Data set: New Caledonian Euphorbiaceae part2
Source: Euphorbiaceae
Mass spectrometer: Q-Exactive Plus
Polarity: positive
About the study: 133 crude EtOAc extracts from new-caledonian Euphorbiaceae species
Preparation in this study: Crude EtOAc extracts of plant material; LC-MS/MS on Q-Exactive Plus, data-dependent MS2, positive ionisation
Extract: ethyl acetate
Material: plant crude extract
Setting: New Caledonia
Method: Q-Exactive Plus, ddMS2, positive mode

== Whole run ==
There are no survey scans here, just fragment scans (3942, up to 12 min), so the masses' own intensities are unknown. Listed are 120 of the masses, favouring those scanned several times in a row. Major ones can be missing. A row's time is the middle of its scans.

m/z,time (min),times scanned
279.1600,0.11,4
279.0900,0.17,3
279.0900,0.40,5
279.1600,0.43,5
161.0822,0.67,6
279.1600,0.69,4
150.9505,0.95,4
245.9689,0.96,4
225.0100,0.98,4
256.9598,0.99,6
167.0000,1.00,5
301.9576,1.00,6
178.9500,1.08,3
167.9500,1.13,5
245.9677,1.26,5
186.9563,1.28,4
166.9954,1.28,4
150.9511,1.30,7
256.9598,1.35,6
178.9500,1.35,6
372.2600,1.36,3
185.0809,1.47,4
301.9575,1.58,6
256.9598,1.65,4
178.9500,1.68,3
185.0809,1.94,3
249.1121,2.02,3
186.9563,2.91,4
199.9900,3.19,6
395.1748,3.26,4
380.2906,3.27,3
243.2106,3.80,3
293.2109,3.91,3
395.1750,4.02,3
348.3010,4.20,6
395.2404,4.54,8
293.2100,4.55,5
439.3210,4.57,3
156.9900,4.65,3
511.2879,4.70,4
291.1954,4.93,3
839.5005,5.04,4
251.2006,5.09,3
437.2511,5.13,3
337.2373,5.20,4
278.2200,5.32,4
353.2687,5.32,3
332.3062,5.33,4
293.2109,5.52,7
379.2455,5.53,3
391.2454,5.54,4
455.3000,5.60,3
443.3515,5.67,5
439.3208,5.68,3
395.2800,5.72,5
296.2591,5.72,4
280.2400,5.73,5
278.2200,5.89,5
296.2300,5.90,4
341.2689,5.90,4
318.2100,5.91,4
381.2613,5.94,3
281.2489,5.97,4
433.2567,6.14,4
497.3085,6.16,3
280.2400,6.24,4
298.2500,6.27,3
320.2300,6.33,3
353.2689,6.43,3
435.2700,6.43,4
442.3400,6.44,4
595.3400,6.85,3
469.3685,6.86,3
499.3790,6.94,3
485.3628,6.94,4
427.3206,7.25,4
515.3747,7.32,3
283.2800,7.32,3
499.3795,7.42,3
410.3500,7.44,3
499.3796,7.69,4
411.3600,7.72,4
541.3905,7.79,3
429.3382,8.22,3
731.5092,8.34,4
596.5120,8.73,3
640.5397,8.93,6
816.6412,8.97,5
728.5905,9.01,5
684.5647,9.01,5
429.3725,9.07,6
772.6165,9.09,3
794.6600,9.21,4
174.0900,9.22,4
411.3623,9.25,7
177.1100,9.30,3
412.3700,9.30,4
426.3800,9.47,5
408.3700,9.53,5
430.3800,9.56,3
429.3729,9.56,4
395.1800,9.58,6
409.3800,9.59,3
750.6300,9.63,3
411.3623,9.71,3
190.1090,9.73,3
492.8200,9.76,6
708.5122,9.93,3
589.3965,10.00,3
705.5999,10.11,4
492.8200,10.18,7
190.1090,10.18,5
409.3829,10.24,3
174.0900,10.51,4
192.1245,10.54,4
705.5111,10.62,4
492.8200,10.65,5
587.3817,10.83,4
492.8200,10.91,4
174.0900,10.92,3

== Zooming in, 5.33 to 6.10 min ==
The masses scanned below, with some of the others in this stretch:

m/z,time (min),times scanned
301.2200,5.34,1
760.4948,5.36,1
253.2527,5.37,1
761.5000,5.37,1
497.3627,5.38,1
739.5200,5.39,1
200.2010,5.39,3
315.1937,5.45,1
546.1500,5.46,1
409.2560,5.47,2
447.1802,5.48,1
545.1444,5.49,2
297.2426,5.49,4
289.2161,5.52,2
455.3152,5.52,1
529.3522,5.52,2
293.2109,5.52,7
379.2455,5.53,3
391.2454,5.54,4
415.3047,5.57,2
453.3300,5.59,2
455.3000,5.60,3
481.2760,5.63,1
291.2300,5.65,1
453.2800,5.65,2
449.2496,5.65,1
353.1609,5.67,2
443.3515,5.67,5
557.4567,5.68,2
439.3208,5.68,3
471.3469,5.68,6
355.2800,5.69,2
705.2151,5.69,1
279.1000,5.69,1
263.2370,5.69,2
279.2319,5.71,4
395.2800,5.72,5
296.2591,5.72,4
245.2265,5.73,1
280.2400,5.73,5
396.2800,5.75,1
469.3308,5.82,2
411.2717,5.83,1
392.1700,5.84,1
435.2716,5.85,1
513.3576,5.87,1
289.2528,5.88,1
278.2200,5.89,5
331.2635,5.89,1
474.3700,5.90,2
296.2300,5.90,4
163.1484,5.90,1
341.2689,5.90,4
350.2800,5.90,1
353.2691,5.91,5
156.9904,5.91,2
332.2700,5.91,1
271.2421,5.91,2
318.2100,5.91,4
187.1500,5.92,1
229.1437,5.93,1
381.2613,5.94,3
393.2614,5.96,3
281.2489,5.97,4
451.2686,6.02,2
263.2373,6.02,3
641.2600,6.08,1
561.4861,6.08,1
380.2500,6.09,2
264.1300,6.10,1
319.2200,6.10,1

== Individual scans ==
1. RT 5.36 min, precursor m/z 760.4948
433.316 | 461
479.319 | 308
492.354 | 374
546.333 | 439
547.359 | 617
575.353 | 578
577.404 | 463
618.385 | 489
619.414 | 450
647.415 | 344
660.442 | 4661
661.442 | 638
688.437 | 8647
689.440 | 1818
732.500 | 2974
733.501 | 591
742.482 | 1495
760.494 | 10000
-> [M+Na]+ of C37H67N7O8. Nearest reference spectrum Ternatin, CCC(C)C1NC(=O)C(C(O)C(C)C)NC(=O)C(C)N(C)C(=O)C(C)N(C)C(=O)C(CC(C)C)NC(=O)C(CC(C)C)N(C)C(=O)C(C)N(C)C1=O; the fit is partial, so an isomer is as likely.
Fragment ions:
619.414 = C30H56N6NaO6+
688.437 = C33H59N7NaO7+ (loss of C4H8O)
732.500 = C36H67N7NaO7+ (loss of CO)
742.482 = C37H65N7NaO7+ (loss of H2O)
760.494 = C37H67N7NaO8+ (precursor)

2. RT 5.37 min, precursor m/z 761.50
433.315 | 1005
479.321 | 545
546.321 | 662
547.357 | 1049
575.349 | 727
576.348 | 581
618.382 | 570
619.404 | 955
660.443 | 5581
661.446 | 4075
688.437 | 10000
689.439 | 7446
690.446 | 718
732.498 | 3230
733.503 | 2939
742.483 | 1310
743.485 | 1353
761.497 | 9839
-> Likely Ternatin, CCC(C)C1NC(=O)C(C(O)C(C)C)NC(=O)C(C)N(C)C(=O)C(C)N(C)C(=O)C(CC(C)C)NC(=O)C(CC(C)C)N(C)C(=O)C(C)N(C)C1=O or a close isomer (C37H67N7O8, [M+Na]+). The selected precursor is its M+1 isotope peak.

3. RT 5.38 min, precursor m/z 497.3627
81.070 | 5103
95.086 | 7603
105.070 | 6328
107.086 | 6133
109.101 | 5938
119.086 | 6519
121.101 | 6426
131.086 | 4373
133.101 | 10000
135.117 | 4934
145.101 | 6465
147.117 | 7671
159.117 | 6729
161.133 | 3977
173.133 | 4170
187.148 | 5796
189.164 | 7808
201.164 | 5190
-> 3-O-acetyl-11-hydroxy-beta-boswellic acid, C32H50O5, [M+H-H2O]+, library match (level 2). SMILES CC(=O)OC1CCC2(C)C(CCC3(C)C2C(O)C=C2C4C(C)C(C)CCC4(C)CCC23C)C1(C)C(=O)O.
Fragment ions:
81.070 = C6H9+
95.086 = C7H11+
105.070 = C8H9+
107.086 = C8H11+
109.101 = C8H13+
119.086 = C9H11+
131.086 = C10H11+
145.101 = C11H13+
159.117 = C12H15+
161.133 = C12H17+
173.133 = C13H17+
187.148 = C14H19+

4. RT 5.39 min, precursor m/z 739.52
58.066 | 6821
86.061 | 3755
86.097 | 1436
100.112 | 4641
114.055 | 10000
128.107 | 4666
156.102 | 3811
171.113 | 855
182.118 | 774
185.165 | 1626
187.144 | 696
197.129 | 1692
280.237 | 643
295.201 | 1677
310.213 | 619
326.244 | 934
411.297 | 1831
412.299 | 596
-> Tentatively Ternatin, CCC(C)C1NC(=O)C(C(O)C(C)C)NC(=O)C(C)N(C)C(=O)C(C)N(C)C(=O)C(CC(C)C)NC(=O)C(CC(C)C)N(C)C(=O)C(C)N(C)C1=O or a related isomer (C37H67N7O8, [M+H]+). The selected precursor is its M+1 isotope peak.

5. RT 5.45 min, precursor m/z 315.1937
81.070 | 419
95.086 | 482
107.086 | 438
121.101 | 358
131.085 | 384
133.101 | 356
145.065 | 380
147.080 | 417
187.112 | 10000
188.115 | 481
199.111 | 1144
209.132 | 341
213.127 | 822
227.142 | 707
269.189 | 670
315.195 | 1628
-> [M+H]+ of 1,4a-dimethyl-9-oxo-7-propan-2-yl-3,4,10,10a-tetrahydro-2H-phenanthrene-1-carboxylic acid (C20H26O3); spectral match. c1cc(C(C)C)cc2c1C1(C)CCCC(C)(C(=O)O)C1CC2=O.
Fragment ions:
131.085 = C10H11+
145.065 = C10H9O+
147.080 = C10H11O+
187.112 = C13H15O+
199.111 = C14H15O+
209.132 = C16H17+
213.127 = C15H17O+
227.142 = C16H19O+ (loss of C4H8O2)
315.195 = C20H27O3+ (precursor)

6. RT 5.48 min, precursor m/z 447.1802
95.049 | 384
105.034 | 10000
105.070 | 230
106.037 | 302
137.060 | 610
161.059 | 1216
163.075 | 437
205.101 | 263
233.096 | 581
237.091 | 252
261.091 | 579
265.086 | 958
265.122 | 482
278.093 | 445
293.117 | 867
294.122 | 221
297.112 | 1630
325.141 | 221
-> Unknown.

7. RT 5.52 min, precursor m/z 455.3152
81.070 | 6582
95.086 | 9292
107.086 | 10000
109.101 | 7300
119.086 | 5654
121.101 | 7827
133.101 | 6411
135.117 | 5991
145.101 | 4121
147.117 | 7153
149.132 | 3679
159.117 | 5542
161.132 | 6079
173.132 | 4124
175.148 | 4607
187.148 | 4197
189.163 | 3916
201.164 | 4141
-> By mass alone: 173.132 C13H17+, 161.132 C12H17+, 159.117 C12H15+, 145.101 C11H13+, 119.086 C9H11+, 109.101 C8H13+, 107.086 C8H11+, 95.086 C7H11+, 81.070 C6H9+. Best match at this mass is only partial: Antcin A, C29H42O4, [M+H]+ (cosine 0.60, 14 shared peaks).

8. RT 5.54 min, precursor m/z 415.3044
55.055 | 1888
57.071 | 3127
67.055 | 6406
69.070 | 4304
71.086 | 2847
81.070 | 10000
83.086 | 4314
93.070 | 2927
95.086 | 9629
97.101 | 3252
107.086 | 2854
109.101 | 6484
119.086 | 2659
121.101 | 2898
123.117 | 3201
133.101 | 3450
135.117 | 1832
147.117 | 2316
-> By mass alone: 119.086 C9H11+, 109.101 C8H13+, 107.086 C8H11+, 97.101 C7H13+, 95.086 C7H11+, 93.070 C7H9+, 83.086 C6H11+, 81.070 C6H9+, 71.086 C5H11+, 69.070 C5H9+, 67.055 C5H7+, 57.071 C4H9+, 55.055 C4H7+.

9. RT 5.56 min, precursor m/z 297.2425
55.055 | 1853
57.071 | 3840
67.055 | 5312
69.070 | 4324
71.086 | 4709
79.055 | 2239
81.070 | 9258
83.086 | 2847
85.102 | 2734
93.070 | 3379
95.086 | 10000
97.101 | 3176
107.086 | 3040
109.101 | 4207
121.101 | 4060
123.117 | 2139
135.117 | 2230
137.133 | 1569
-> FA 18:2;O, C18H32O3, [M+H]+ (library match).
Fragment ions:
55.055 = C4H7+
57.071 = C4H9+
67.055 = C5H7+
69.070 = C5H9+
71.086 = C5H11+
79.055 = C6H7+
81.070 = C6H9+
83.086 = C6H11+
85.102 = C6H13+
93.070 = C7H9+
95.086 = C7H11+
97.101 = C7H13+
107.086 = C8H11+
109.101 = C8H13+
137.133 = C10H17+

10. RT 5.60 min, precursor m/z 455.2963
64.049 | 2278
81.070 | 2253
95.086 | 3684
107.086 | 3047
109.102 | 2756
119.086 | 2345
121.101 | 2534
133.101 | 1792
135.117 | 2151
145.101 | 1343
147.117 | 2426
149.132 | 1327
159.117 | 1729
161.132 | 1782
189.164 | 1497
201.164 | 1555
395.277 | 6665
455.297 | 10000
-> By mass alone: 161.132 C12H17+, 159.117 C12H15+, 145.101 C11H13+, 119.086 C9H11+, 109.102 C8H13+, 107.086 C8H11+, 95.086 C7H11+, 81.070 C6H9+.

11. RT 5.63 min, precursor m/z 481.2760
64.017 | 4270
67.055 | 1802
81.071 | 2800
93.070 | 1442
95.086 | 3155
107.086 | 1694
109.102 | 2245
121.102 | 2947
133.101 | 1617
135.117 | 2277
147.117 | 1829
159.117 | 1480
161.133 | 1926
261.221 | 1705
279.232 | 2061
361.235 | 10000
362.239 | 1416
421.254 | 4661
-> By mass alone: 161.133 C12H17+, 159.117 C12H15+, 109.102 C8H13+, 107.086 C8H11+, 95.086 C7H11+, 93.070 C7H9+, 81.071 C6H9+, 67.055 C5H7+.

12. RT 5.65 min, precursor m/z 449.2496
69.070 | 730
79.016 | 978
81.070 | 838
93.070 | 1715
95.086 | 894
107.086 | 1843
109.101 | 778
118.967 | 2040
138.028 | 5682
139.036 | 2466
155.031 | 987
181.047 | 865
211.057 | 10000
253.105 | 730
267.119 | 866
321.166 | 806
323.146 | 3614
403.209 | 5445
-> By mass alone: 109.101 C8H13+, 107.086 C8H11+, 95.086 C7H11+, 93.070 C7H9+, 81.070 C6H9+, 69.070 C5H9+.

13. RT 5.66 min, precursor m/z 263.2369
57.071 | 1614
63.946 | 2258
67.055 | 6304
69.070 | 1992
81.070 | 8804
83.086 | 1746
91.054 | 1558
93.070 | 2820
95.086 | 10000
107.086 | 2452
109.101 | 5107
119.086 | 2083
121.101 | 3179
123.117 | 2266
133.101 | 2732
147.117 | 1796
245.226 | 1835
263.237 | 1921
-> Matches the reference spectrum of FA 18:2: C18H32O2, ion [M+H-H2O]+.
Fragment ions:
57.071 = C4H9+
67.055 = C5H7+
69.070 = C5H9+
81.070 = C6H9+
83.086 = C6H11+
91.054 = C7H7+
93.070 = C7H9+
95.086 = C7H11+
107.086 = C8H11+
109.101 = C8H13+
119.086 = C9H11+
263.237 = C18H31O+ (precursor)

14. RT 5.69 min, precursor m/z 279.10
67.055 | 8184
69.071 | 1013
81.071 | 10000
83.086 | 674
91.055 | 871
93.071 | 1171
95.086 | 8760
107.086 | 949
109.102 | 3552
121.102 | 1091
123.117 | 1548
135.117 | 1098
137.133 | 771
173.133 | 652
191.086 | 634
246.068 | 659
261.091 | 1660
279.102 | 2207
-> By mass alone: 137.133 C10H17+, 109.102 C8H13+, 107.086 C8H11+, 95.086 C7H11+, 93.071 C7H9+, 91.055 C7H7+, 83.086 C6H11+, 81.071 C6H9+, 69.071 C5H9+, 67.055 C5H7+. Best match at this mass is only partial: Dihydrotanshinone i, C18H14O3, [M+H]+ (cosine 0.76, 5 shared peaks).

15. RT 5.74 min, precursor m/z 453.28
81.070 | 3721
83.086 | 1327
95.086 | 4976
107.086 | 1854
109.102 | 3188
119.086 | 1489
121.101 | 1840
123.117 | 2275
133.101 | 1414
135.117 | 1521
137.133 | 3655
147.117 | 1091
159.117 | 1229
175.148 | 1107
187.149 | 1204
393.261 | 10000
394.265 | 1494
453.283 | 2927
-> By mass alone: 159.117 C12H15+, 137.133 C10H17+, 119.086 C9H11+, 109.102 C8H13+, 107.086 C8H11+, 95.086 C7H11+, 83.086 C6H11+, 81.070 C6H9+.

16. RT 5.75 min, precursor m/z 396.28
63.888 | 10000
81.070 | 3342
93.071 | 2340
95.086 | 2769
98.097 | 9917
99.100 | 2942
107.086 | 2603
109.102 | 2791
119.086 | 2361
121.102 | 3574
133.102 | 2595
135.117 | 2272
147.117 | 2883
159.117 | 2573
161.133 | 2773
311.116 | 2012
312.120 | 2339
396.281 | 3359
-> By mass alone: 161.133 C12H17+, 159.117 C12H15+, 119.086 C9H11+, 109.102 C8H13+, 107.086 C8H11+, 98.097 C6H12N+, 95.086 C7H11+, 93.071 C7H9+, 81.070 C6H9+.

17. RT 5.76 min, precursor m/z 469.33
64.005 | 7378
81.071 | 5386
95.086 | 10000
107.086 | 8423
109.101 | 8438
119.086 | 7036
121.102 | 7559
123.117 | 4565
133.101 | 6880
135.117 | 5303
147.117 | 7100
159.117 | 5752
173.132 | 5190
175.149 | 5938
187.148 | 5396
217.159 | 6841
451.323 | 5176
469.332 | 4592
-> C30H44O4, [M+H]+: CC1(C(=O)O)CCC2(C)CCC3(C)C(=C2C1)CC(=O)C1C2(C)CCC(=O)C(C)(C)C2CCC13C or an isomer (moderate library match).
Fragment ions:
81.071 = C6H9+
95.086 = C7H11+
107.086 = C8H11+
109.101 = C8H13+
119.086 = C9H11+
159.117 = C12H15+
173.132 = C13H17+
175.149 = C13H19+
187.148 = C14H19+
217.159 = C15H21O+
451.323 = C30H43O3+ (loss of H2O)
469.332 = C30H45O4+ (precursor)

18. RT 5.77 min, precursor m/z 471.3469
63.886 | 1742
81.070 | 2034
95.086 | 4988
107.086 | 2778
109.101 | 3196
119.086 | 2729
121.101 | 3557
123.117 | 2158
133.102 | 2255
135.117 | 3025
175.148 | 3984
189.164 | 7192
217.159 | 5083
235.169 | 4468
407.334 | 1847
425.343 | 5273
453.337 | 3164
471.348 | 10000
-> [M+H]+ of C30H46O4. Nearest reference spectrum enoxolone, CC1(C(=O)O)CCC2(C)CCC3(C)C(=CC(=O)C4C5(C)CCC(O)C(C)(C)C5CCC43C)C2C1; the fit is partial, so an isomer is as likely. The spectrum does not separate it from CC1(C(=O)O)CCC2(C)CCC3(C)C(=C2C1)CC(=O)C1C2(C)CCC(O)C(C)(C)C2CCC13C.
Fragment ions:
81.070 = C6H9+
95.086 = C7H11+
107.086 = C8H11+
109.101 = C8H13+
119.086 = C9H11+
175.148 = C13H19+
189.164 = C14H21+
217.159 = C15H21O+
235.169 = C15H23O2+
407.334 = C29H43O+ (loss of CH2O2 + H2O)
425.343 = C29H45O2+ (loss of CH2O2)
453.337 = C30H45O3+ (loss of H2O)
471.348 = C30H47O4+ (precursor)

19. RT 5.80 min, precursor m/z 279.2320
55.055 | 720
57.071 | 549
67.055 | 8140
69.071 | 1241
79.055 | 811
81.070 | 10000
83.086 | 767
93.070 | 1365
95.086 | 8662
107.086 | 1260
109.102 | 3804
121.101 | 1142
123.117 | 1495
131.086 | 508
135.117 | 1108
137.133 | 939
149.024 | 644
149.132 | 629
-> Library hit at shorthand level: FA 18:2;O | C18H32O3 | [M+H-H2O]+.
Fragment ions:
55.055 = C4H7+
57.071 = C4H9+
67.055 = C5H7+
69.071 = C5H9+
79.055 = C6H7+
81.070 = C6H9+
83.086 = C6H11+
93.070 = C7H9+
95.086 = C7H11+
107.086 = C8H11+
109.102 = C8H13+
131.086 = C10H11+
137.133 = C10H17+

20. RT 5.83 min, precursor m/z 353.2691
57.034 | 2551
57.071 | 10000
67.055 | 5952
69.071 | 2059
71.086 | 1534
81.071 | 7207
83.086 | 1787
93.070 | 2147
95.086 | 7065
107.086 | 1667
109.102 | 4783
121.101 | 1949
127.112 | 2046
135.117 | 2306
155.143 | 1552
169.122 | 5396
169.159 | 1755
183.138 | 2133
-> C21H36O4, [M+H]+: MG 18:3 or an isomer (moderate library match).
Fragment ions:
57.034 = C3H5O+
57.071 = C4H9+
67.055 = C5H7+
69.071 = C5H9+
81.071 = C6H9+
83.086 = C6H11+
93.070 = C7H9+
95.086 = C7H11+
107.086 = C8H11+
109.102 = C8H13+

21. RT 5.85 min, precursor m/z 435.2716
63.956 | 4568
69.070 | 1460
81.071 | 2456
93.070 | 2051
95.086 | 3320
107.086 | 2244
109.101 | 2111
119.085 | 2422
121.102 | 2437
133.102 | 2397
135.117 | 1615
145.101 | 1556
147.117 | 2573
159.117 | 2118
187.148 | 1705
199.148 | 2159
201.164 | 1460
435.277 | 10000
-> By mass alone: 159.117 C12H15+, 145.101 C11H13+, 119.085 C9H11+, 109.101 C8H13+, 107.086 C8H11+, 95.086 C7H11+, 93.070 C7H9+, 81.071 C6H9+, 69.070 C5H9+.

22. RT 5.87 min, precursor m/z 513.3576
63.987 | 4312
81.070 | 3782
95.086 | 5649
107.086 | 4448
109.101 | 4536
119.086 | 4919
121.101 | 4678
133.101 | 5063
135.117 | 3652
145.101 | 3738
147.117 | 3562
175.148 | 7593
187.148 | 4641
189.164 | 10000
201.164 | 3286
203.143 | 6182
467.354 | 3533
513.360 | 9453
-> Best formula C32H48O5 as [M+H]+; not identified further.
Fragment ions:
81.070 = C6H9+
95.086 = C7H11+
107.086 = C8H11+
109.101 = C8H13+
119.086 = C9H11+
145.101 = C11H13+
175.148 = C13H19+
187.148 = C14H19+
189.164 = C14H21+
201.164 = C15H21+
203.143 = C14H19O+
467.354 = C31H47O3+ (loss of CH2O2)
513.360 = C32H49O5+ (precursor)

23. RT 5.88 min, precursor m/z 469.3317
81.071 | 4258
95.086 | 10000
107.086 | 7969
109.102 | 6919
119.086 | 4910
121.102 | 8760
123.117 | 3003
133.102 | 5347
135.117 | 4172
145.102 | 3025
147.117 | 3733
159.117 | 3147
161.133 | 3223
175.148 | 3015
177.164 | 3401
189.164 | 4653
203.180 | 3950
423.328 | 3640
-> C30H44O4, [M+H]+: CC1(C(=O)O)CCC2(C)CCC3(C)C(=C2C1)CC(=O)C1C2(C)CCC(=O)C(C)(C)C2CCC13C or an isomer (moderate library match).
Fragment ions:
81.071 = C6H9+
95.086 = C7H11+
107.086 = C8H11+
109.102 = C8H13+
119.086 = C9H11+
145.102 = C11H13+
159.117 = C12H15+
161.133 = C12H17+
175.148 = C13H19+
177.164 = C13H21+
189.164 = C14H21+
423.328 = C29H43O2+ (loss of CH2O2)

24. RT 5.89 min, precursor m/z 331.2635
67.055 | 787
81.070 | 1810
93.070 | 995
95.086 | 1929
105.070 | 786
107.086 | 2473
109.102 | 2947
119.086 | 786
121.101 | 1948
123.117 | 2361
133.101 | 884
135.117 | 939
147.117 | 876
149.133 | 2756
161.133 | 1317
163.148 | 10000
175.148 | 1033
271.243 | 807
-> C22H34O2, [M+H]+: FA 22:5 or an isomer (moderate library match).
Fragment ions:
81.070 = C6H9+
93.070 = C7H9+
95.086 = C7H11+
105.070 = C8H9+
107.086 = C8H11+
109.102 = C8H13+
119.086 = C9H11+
161.133 = C12H17+
163.148 = C12H19+
175.148 = C13H19+

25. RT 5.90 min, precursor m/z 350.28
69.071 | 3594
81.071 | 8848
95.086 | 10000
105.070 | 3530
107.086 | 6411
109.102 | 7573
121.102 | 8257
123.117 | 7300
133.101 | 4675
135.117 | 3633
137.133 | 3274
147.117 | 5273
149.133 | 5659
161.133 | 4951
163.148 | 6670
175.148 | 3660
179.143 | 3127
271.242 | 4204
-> By mass alone: 163.148 C12H19+, 161.133 C12H17+, 137.133 C10H17+, 109.102 C8H13+, 107.086 C8H11+, 105.070 C8H9+, 95.086 C7H11+, 81.071 C6H9+, 69.071 C5H9+.

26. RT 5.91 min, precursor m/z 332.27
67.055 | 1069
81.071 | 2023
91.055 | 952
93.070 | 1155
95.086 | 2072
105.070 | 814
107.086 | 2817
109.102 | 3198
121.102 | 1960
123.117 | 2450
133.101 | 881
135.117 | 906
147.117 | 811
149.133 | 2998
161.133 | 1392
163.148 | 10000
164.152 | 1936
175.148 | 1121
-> By mass alone: 163.148 C12H19+, 161.133 C12H17+, 109.102 C8H13+, 107.086 C8H11+, 105.070 C8H9+, 95.086 C7H11+, 93.070 C7H9+, 91.055 C7H7+, 81.071 C6H9+, 67.055 C5H7+.

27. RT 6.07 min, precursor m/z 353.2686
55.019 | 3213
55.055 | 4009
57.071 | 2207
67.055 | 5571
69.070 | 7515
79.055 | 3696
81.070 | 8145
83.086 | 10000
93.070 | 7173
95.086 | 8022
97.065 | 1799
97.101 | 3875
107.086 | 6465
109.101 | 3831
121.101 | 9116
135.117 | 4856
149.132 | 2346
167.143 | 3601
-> Tentative: MG 18:3 (C21H36O4, [M+H]+).
Fragment ions:
55.055 = C4H7+
57.071 = C4H9+
67.055 = C5H7+
69.070 = C5H9+
79.055 = C6H7+
81.070 = C6H9+
83.086 = C6H11+
93.070 = C7H9+
95.086 = C7H11+
97.101 = C7H13+
107.086 = C8H11+
109.101 = C8H13+

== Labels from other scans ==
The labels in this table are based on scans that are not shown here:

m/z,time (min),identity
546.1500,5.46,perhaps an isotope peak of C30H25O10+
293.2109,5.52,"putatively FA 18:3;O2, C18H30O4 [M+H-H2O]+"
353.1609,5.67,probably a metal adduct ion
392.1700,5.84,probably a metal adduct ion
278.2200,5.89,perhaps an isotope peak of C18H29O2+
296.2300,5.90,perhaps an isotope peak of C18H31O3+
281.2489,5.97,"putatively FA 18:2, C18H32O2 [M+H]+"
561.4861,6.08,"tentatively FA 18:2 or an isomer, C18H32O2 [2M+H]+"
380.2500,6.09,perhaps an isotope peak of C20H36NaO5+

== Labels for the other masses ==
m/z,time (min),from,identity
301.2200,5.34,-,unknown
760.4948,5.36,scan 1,"tentatively Ternatin or an isomer, C37H67N7O8 [M+Na]+"
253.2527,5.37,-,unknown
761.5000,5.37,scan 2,perhaps an isotope peak of C37H67N7NaO8+
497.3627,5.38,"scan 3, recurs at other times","putatively 3-O-acetyl-11-hydroxy-beta-boswellic acid, C32H50O5 [M+H-H2O]+ (perhaps background, or a peak's tail)"
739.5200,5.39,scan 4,perhaps an isotope peak of C37H68N7O8+
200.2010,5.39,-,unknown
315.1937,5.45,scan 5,"putatively 1,4a-dimethyl-9-oxo-7-propan-2-yl-3,4,10,10a-tetrahydro-2H-phenanthrene-1-carboxylic acid, C20H26O3 [M+H]+"
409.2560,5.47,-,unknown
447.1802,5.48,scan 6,unknown
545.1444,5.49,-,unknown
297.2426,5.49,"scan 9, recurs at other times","putatively FA 18:2;O, C18H32O3 [M+H]+ (perhaps background, or a peak's tail)"
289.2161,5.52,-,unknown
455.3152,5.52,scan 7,unknown
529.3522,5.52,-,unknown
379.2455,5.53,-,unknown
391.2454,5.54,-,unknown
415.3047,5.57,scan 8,unknown
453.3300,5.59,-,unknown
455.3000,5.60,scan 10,unknown
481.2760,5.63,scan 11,unknown
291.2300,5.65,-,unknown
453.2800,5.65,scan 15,unknown
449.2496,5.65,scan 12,unknown
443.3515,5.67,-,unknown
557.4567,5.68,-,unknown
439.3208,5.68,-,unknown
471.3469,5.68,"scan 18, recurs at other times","tentatively enoxolone or an isomer, C30H46O4 [M+H]+ (perhaps background, or a peak's tail)"
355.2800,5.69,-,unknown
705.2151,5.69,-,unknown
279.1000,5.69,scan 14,unknown
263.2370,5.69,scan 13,"putatively FA 18:2, C18H32O2 [M+H-H2O]+"
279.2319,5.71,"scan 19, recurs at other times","putatively FA 18:2;O, C18H32O3 [M+H-H2O]+ (perhaps background, or a peak's tail)"
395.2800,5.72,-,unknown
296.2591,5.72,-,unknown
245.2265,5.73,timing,probably [M+H-2H2O]+ of the molecule that gives 263.2370 (putatively FA 18:2)
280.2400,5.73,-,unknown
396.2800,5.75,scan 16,unknown
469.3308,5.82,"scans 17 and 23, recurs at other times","tentatively CC1(C(=O)O)CCC2(C)CCC3(C)C(=C2C1)CC(=O)C1C2(C)CCC(=O)C(C)(C)C2CCC13C or an isomer, C30H44O4 [M+H]+ (perhaps background, or a peak's tail)"
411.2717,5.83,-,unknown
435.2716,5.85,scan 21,unknown
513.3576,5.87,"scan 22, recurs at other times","probably C32H48O5 [M+H]+ (perhaps background, or a peak's tail)"
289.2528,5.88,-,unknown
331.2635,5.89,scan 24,"tentatively FA 22:5 or an isomer, C22H34O2 [M+H]+"
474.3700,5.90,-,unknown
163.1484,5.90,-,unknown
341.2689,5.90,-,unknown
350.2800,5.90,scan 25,unknown
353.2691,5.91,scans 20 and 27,"tentatively MG 18:3 or an isomer, C21H36O4 [M+H]+"
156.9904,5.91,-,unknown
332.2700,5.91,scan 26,unknown
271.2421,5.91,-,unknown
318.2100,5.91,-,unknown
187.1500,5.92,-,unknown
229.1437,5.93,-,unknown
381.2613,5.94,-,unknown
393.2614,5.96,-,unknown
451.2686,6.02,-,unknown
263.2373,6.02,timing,probably [M+H-H2O]+ of the molecule that gives 281.2489 (putatively FA 18:2)
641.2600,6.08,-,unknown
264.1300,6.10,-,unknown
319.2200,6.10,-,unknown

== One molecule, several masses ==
- At 5.69 min, 2 masses probably come from one molecule, putatively FA 18:2 (C18H32O2): 263.2370 [M+H-H2O]+ and 245.2265 [M+H-2H2O]+.
- At 5.97 min, 2 masses probably come from one molecule, putatively FA 18:2 (C18H32O2): 281.2489 [M+H]+ and 263.2373 [M+H-H2O]+.